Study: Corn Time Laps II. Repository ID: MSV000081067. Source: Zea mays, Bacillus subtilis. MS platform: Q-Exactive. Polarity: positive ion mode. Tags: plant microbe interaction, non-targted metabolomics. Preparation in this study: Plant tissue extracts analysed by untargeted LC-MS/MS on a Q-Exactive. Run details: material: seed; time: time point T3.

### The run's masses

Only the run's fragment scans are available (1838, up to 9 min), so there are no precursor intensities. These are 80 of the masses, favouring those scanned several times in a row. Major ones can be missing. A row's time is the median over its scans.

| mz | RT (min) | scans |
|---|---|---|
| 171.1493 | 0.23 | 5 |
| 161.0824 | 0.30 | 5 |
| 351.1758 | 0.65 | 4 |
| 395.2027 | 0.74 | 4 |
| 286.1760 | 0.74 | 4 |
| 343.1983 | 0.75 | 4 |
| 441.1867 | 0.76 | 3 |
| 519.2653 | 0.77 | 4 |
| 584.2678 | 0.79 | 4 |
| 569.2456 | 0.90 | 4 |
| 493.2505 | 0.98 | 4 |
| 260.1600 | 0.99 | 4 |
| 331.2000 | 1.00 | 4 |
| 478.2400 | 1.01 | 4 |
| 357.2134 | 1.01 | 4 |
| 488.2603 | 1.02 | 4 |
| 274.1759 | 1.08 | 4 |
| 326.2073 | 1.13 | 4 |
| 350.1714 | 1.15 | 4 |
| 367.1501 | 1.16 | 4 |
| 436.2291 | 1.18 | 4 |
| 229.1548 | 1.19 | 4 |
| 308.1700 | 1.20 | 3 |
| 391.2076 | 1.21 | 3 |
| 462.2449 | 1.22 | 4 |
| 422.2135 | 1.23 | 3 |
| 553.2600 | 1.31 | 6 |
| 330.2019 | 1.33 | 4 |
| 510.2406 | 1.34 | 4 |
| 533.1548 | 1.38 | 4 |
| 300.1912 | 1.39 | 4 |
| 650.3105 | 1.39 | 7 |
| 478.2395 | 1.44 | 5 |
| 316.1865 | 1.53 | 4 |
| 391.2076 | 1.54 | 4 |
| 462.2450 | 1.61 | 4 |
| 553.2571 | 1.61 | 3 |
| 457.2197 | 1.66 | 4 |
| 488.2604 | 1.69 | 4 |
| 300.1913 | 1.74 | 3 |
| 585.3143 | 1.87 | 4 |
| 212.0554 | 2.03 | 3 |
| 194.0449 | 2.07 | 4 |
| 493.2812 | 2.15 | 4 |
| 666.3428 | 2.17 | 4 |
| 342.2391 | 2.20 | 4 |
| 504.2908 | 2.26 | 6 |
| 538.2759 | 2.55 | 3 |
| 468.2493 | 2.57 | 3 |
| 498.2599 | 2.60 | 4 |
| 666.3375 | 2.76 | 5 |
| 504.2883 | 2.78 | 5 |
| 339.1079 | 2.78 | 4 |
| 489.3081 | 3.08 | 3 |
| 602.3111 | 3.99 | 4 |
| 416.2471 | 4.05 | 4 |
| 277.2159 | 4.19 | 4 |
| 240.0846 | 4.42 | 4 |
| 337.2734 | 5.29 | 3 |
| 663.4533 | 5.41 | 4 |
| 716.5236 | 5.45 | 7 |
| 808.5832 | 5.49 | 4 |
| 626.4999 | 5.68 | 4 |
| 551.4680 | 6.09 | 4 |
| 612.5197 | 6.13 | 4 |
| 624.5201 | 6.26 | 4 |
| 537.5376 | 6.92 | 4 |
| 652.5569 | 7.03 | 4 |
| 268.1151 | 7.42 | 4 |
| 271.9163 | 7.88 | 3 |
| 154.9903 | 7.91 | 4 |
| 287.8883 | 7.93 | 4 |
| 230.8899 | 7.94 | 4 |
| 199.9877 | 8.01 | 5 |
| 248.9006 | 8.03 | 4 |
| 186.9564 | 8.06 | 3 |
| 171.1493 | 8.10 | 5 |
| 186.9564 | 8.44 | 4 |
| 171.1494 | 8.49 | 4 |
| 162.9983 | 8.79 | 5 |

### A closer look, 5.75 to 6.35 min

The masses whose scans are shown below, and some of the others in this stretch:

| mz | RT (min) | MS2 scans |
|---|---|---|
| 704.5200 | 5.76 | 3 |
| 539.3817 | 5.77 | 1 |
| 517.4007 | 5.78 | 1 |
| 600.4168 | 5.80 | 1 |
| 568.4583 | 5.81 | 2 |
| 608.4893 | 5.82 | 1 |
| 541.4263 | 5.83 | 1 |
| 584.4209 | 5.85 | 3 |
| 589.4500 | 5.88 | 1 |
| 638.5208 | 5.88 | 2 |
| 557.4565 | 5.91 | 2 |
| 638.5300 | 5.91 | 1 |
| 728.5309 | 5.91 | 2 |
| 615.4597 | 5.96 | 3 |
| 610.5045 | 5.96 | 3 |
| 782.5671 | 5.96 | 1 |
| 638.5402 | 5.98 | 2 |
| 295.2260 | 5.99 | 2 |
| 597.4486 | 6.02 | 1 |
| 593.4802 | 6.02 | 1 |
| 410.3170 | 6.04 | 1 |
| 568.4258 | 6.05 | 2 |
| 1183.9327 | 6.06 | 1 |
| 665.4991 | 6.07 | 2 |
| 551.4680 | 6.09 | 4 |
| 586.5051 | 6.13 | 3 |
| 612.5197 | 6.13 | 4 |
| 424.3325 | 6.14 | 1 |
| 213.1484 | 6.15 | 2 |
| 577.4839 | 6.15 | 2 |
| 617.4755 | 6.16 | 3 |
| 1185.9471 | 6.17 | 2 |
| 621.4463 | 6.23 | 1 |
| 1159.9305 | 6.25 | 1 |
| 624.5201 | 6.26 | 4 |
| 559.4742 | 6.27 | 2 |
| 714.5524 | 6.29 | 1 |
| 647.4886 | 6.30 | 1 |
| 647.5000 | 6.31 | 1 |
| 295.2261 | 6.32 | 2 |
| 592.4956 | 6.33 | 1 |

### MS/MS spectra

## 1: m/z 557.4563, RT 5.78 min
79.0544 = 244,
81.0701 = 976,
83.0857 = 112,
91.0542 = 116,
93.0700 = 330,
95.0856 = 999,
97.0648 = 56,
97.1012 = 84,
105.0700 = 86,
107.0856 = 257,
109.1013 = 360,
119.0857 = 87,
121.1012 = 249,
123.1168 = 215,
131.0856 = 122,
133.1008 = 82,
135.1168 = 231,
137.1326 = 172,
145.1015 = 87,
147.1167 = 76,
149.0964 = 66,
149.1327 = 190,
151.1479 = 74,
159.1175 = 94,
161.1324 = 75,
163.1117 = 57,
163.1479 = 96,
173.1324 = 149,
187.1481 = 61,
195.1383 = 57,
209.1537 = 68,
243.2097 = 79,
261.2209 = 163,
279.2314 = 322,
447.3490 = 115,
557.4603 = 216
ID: Assigned product ions: 279.2314 C18H31O2+, 109.1013 C8H13+, 107.0856 C8H11+, 95.0856 C7H11+, 93.0700 C7H9+, 81.0701 C6H9+. Ion formula probably C36H61O4+.

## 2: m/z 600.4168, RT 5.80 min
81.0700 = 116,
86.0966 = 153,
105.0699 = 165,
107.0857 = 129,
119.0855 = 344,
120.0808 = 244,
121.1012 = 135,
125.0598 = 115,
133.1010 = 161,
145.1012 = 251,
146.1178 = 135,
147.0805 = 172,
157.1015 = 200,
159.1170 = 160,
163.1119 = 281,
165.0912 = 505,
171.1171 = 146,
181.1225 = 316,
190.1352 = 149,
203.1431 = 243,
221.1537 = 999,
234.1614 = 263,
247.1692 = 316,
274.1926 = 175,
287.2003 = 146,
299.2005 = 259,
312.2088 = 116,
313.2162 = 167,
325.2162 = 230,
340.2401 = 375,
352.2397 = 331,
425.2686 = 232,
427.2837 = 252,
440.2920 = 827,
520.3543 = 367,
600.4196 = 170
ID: Small ions: 157.1015 C12H13+, 145.1012 C11H13+, 120.0808 C8H10N+, 119.0855 C9H11+, 105.0699 C8H9+. Formula candidates: C36H59NO4P+ 0.18. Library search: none.

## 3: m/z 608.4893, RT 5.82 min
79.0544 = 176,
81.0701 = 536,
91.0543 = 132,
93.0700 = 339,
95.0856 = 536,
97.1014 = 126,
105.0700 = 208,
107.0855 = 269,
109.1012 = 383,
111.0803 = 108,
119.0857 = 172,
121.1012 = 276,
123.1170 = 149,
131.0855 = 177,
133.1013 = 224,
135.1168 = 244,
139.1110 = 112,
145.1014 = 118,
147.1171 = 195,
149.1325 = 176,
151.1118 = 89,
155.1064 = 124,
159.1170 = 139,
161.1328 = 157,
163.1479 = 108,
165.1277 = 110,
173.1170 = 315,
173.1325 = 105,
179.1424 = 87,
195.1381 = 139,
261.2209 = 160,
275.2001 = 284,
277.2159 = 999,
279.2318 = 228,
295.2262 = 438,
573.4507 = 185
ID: Precursor loses H2O + NH3 to 573.4507. Fragments: 295.2262 C18H31O3+, 277.2159 C18H29O2+, 109.1012 C8H13+, 95.0856 C7H11+, 93.0700 C7H9+, 81.0701 C6H9+. Ion formula probably C36H66NO6+.

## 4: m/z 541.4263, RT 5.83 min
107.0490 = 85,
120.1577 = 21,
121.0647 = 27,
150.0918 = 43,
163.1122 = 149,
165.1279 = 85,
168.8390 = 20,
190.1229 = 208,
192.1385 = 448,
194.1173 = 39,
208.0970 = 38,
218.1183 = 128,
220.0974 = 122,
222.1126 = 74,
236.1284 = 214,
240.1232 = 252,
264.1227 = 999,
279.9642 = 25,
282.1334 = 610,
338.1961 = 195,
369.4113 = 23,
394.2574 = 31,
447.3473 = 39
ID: Small ions: 165.1279 C11H17O+, 163.1122 C11H15O+. Formula: undetermined. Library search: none.

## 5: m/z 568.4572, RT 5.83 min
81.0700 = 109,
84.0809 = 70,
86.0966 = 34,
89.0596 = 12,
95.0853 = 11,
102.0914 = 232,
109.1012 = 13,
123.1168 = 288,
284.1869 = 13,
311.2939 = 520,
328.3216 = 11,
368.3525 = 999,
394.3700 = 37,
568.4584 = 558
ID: C33H62NO6+; most likely C33H61NO6 as [M+H]+. No structure assigned.
Ranked candidates for C33H61NO6 [M+H]+:
CCCCCCCCCCCCCCCCCC(=O)OCCN1C(C)(C)CC(OC(=O)CCC(=O)O)CC1(C)C (in silico) 22%
other 78%

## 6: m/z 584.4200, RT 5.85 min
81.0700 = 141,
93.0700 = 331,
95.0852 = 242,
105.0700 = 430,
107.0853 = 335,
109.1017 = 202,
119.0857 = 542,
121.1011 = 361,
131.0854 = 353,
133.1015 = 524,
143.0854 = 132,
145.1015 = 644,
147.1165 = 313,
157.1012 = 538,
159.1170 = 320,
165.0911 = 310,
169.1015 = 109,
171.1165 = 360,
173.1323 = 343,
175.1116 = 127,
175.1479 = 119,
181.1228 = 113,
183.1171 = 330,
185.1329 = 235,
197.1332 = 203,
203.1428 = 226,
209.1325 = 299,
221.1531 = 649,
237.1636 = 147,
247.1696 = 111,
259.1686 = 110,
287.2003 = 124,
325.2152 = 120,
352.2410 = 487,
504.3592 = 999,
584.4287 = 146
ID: Small ions: 157.1012 C12H13+, 145.1015 C11H13+, 133.1015 C10H13+, 119.0857 C9H11+, 105.0700 C8H9+. Formula: undetermined. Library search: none.

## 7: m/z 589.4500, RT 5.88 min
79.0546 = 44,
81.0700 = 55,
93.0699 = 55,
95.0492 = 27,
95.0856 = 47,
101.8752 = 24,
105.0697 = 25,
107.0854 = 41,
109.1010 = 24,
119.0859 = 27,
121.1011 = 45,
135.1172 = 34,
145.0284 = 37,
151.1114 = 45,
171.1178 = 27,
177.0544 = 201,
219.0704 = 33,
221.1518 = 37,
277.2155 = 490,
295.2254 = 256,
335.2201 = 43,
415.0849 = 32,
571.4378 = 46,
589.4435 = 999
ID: Fragment formulas: 295.2254 C18H31O3+, 277.2155 C18H29O2+, 177.0544 C10H9O3+. The ion is C36H61O6+.

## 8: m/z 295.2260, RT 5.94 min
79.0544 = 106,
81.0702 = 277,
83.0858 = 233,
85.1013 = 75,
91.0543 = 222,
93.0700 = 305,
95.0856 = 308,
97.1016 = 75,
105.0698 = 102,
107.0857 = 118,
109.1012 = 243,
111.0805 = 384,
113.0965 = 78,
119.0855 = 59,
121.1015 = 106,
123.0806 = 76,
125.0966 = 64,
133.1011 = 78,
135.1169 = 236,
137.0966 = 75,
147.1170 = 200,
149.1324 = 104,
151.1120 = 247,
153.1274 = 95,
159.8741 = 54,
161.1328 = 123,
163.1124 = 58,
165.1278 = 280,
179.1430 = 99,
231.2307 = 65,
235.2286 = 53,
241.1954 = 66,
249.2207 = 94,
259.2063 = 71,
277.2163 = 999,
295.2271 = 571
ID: Fragments: 277.2163 C18H29O2+, 111.0805 C7H11O+, 95.0856 C7H11+. The ion is C18H31O3+.

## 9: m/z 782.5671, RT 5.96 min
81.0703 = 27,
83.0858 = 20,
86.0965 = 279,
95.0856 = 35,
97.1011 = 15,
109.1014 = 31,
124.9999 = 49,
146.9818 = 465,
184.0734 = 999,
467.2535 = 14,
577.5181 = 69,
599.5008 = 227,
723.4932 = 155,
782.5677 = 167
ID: Assigned product ions: 146.9818 C2H5NaO4P+, 86.0965 C5H12N+. The ion is C42H82NNaO8P+.

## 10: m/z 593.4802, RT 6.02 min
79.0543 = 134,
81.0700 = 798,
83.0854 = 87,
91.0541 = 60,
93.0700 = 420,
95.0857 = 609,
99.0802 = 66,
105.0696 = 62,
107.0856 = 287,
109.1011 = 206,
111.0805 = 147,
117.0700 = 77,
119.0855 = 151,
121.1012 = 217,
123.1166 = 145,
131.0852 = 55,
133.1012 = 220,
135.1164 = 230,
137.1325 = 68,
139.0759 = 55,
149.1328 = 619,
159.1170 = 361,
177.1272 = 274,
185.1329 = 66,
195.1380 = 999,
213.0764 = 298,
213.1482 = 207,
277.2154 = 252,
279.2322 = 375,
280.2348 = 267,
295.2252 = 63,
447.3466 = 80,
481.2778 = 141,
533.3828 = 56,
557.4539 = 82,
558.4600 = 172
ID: Ion formula probably C36H65O6+. Another ion of the same compound would help confirm this.

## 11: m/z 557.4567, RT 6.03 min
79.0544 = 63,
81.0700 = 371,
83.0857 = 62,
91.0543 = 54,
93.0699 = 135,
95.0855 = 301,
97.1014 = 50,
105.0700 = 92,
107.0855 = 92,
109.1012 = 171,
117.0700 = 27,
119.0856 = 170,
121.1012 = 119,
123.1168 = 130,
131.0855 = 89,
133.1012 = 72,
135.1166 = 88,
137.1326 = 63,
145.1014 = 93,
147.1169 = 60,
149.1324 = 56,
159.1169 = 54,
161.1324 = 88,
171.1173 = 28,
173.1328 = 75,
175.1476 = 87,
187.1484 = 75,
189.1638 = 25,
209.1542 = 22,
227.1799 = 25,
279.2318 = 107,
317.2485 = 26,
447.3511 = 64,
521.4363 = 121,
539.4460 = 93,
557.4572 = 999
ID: Fragments: 123.1168 C9H15+, 119.0856 C9H11+, 109.1012 C8H13+, 95.0855 C7H11+, 93.0699 C7H9+, 81.0700 C6H9+. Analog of DG 36:6; mass difference -56.0262, -C3H4O. Formula C36H60O4, [M+H]+. The scaffold is a hypothesis.

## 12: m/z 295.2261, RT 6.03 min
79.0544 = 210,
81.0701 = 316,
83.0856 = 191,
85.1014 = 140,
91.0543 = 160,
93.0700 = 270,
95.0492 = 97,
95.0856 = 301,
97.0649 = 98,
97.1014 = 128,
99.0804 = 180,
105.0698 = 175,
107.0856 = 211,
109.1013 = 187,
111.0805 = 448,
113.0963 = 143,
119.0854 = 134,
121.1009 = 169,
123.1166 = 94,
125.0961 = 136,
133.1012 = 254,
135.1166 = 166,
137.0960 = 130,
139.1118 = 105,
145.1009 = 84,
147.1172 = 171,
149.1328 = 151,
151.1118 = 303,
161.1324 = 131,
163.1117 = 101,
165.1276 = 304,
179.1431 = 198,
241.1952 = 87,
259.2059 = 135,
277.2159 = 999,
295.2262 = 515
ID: Assigned ions: 277.2159 C18H29O2+, 165.1276 C11H17O+, 151.1118 C10H15O+, 111.0805 C7H11O+, 95.0856 C7H11+, 81.0701 C6H9+. The ion is C18H31O3+.

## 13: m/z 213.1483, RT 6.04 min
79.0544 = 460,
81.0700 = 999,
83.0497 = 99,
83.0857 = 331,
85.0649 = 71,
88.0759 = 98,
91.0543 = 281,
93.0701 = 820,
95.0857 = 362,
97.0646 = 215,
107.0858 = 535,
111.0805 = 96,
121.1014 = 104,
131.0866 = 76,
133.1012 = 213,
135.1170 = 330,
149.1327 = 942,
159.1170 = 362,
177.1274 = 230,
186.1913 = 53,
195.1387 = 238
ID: The ion is C12H21O3+.

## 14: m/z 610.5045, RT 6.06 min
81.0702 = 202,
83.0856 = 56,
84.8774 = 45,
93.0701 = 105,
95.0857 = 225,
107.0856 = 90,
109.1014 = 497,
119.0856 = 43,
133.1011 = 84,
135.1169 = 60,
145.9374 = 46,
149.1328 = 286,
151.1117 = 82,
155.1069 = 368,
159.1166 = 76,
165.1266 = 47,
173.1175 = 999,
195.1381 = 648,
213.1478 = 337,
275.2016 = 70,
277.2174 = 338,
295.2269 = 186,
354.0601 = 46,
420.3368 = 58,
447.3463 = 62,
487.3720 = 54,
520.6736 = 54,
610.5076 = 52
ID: Assigned product ions: 195.1381 C12H19O2+, 173.1175 C9H17O3+. C36H68NO6+; most likely C36H64O6 as [M+NH4]+. No structure assigned. Class: Fatty Acyls.

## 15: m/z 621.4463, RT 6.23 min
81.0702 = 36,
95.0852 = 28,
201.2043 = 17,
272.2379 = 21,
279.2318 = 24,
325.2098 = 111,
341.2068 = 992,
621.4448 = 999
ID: Formula candidates: C35H61N2O7+ 0.19. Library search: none.

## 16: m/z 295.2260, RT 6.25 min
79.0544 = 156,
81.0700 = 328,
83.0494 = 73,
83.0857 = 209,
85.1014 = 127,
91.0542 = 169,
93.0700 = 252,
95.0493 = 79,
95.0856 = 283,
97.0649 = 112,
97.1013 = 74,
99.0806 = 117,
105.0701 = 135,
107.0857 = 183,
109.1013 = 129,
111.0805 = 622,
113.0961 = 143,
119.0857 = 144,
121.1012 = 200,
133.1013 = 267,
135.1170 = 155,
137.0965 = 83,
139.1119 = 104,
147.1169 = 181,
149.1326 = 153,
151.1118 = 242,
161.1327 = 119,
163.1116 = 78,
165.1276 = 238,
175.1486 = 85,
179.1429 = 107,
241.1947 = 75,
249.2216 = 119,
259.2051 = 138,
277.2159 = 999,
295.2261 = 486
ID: Peaks explained: 277.2159 C18H29O2+, 111.0805 C7H11O+, 81.0700 C6H9+. The ion is C18H31O3+.

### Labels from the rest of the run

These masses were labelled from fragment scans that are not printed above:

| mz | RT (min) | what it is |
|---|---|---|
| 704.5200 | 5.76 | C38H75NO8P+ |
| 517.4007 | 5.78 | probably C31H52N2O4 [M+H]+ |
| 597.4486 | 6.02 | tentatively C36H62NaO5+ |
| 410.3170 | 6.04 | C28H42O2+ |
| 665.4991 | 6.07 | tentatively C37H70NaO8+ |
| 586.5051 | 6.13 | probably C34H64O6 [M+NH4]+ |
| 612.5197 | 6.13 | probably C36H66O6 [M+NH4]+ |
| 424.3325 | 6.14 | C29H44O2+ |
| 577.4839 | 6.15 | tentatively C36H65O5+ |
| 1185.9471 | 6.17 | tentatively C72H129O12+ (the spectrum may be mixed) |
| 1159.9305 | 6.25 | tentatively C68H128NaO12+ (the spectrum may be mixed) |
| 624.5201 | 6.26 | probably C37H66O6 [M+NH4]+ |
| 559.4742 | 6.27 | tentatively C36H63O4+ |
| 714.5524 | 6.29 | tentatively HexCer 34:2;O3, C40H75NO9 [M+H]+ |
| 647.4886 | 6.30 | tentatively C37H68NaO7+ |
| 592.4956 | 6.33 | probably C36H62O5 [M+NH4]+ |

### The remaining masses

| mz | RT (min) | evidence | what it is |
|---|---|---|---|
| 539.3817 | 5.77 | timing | probably [M+Na]+ of the molecule that gives 517.4007 (C31H52N2O4) |
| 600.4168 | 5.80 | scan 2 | unlabelled |
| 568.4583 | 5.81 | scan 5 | probably C33H61NO6 [M+H]+ |
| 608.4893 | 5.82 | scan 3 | tentatively C36H66NO6+ |
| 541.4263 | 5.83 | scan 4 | unlabelled |
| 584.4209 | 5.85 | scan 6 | unlabelled |
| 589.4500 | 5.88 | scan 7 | C36H61O6+ |
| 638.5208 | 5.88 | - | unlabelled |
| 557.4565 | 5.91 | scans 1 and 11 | probably C36H60O4 [M+H]+ |
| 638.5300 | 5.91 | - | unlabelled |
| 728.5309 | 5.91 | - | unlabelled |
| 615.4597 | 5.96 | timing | probably [M+Na]+ of the molecule that gives 610.5045 (C36H64O6) |
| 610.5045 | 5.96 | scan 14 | probably C36H64O6 [M+NH4]+ |
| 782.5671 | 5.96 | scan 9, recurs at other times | C42H82NNaO8P+ (perhaps background, or a peak's tail) |
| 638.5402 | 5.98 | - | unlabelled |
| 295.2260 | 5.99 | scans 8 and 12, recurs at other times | C18H31O3+ (perhaps background, or a peak's tail) |
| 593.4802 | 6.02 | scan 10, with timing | probably [M+H]+ of the molecule that gives 610.5045 (C36H64O6) |
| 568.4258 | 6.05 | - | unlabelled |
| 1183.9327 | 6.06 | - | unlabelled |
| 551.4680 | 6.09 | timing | probably [M+H-H2O]+ of the molecule that gives 586.5051 (C34H64O6) |
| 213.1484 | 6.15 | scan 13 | C12H21O3+ |
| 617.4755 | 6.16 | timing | probably [M+Na]+ of the molecule that gives 612.5197 (C36H66O6) |
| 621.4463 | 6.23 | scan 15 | unlabelled |
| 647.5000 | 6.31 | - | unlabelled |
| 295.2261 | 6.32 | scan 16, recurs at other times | C18H31O3+ (perhaps background, or a peak's tail) |

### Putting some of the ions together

- At 5.78 min, 2 masses probably come from one molecule, C31H52N2O4: 517.4007 [M+H]+ and 539.3817 [M+Na]+.
- At 5.96 min, 3 masses probably come from one molecule, C36H64O6: 610.5045 [M+NH4]+, 593.4802 [M+H]+ and 615.4597 [M+Na]+.
- At 6.13 min, 2 masses probably come from one molecule, C34H64O6: 586.5051 [M+NH4]+ and 551.4680 [M+H-H2O]+.
- At 6.13 min, 2 masses probably come from one molecule, C36H66O6: 612.5197 [M+NH4]+ and 617.4755 [M+Na]+.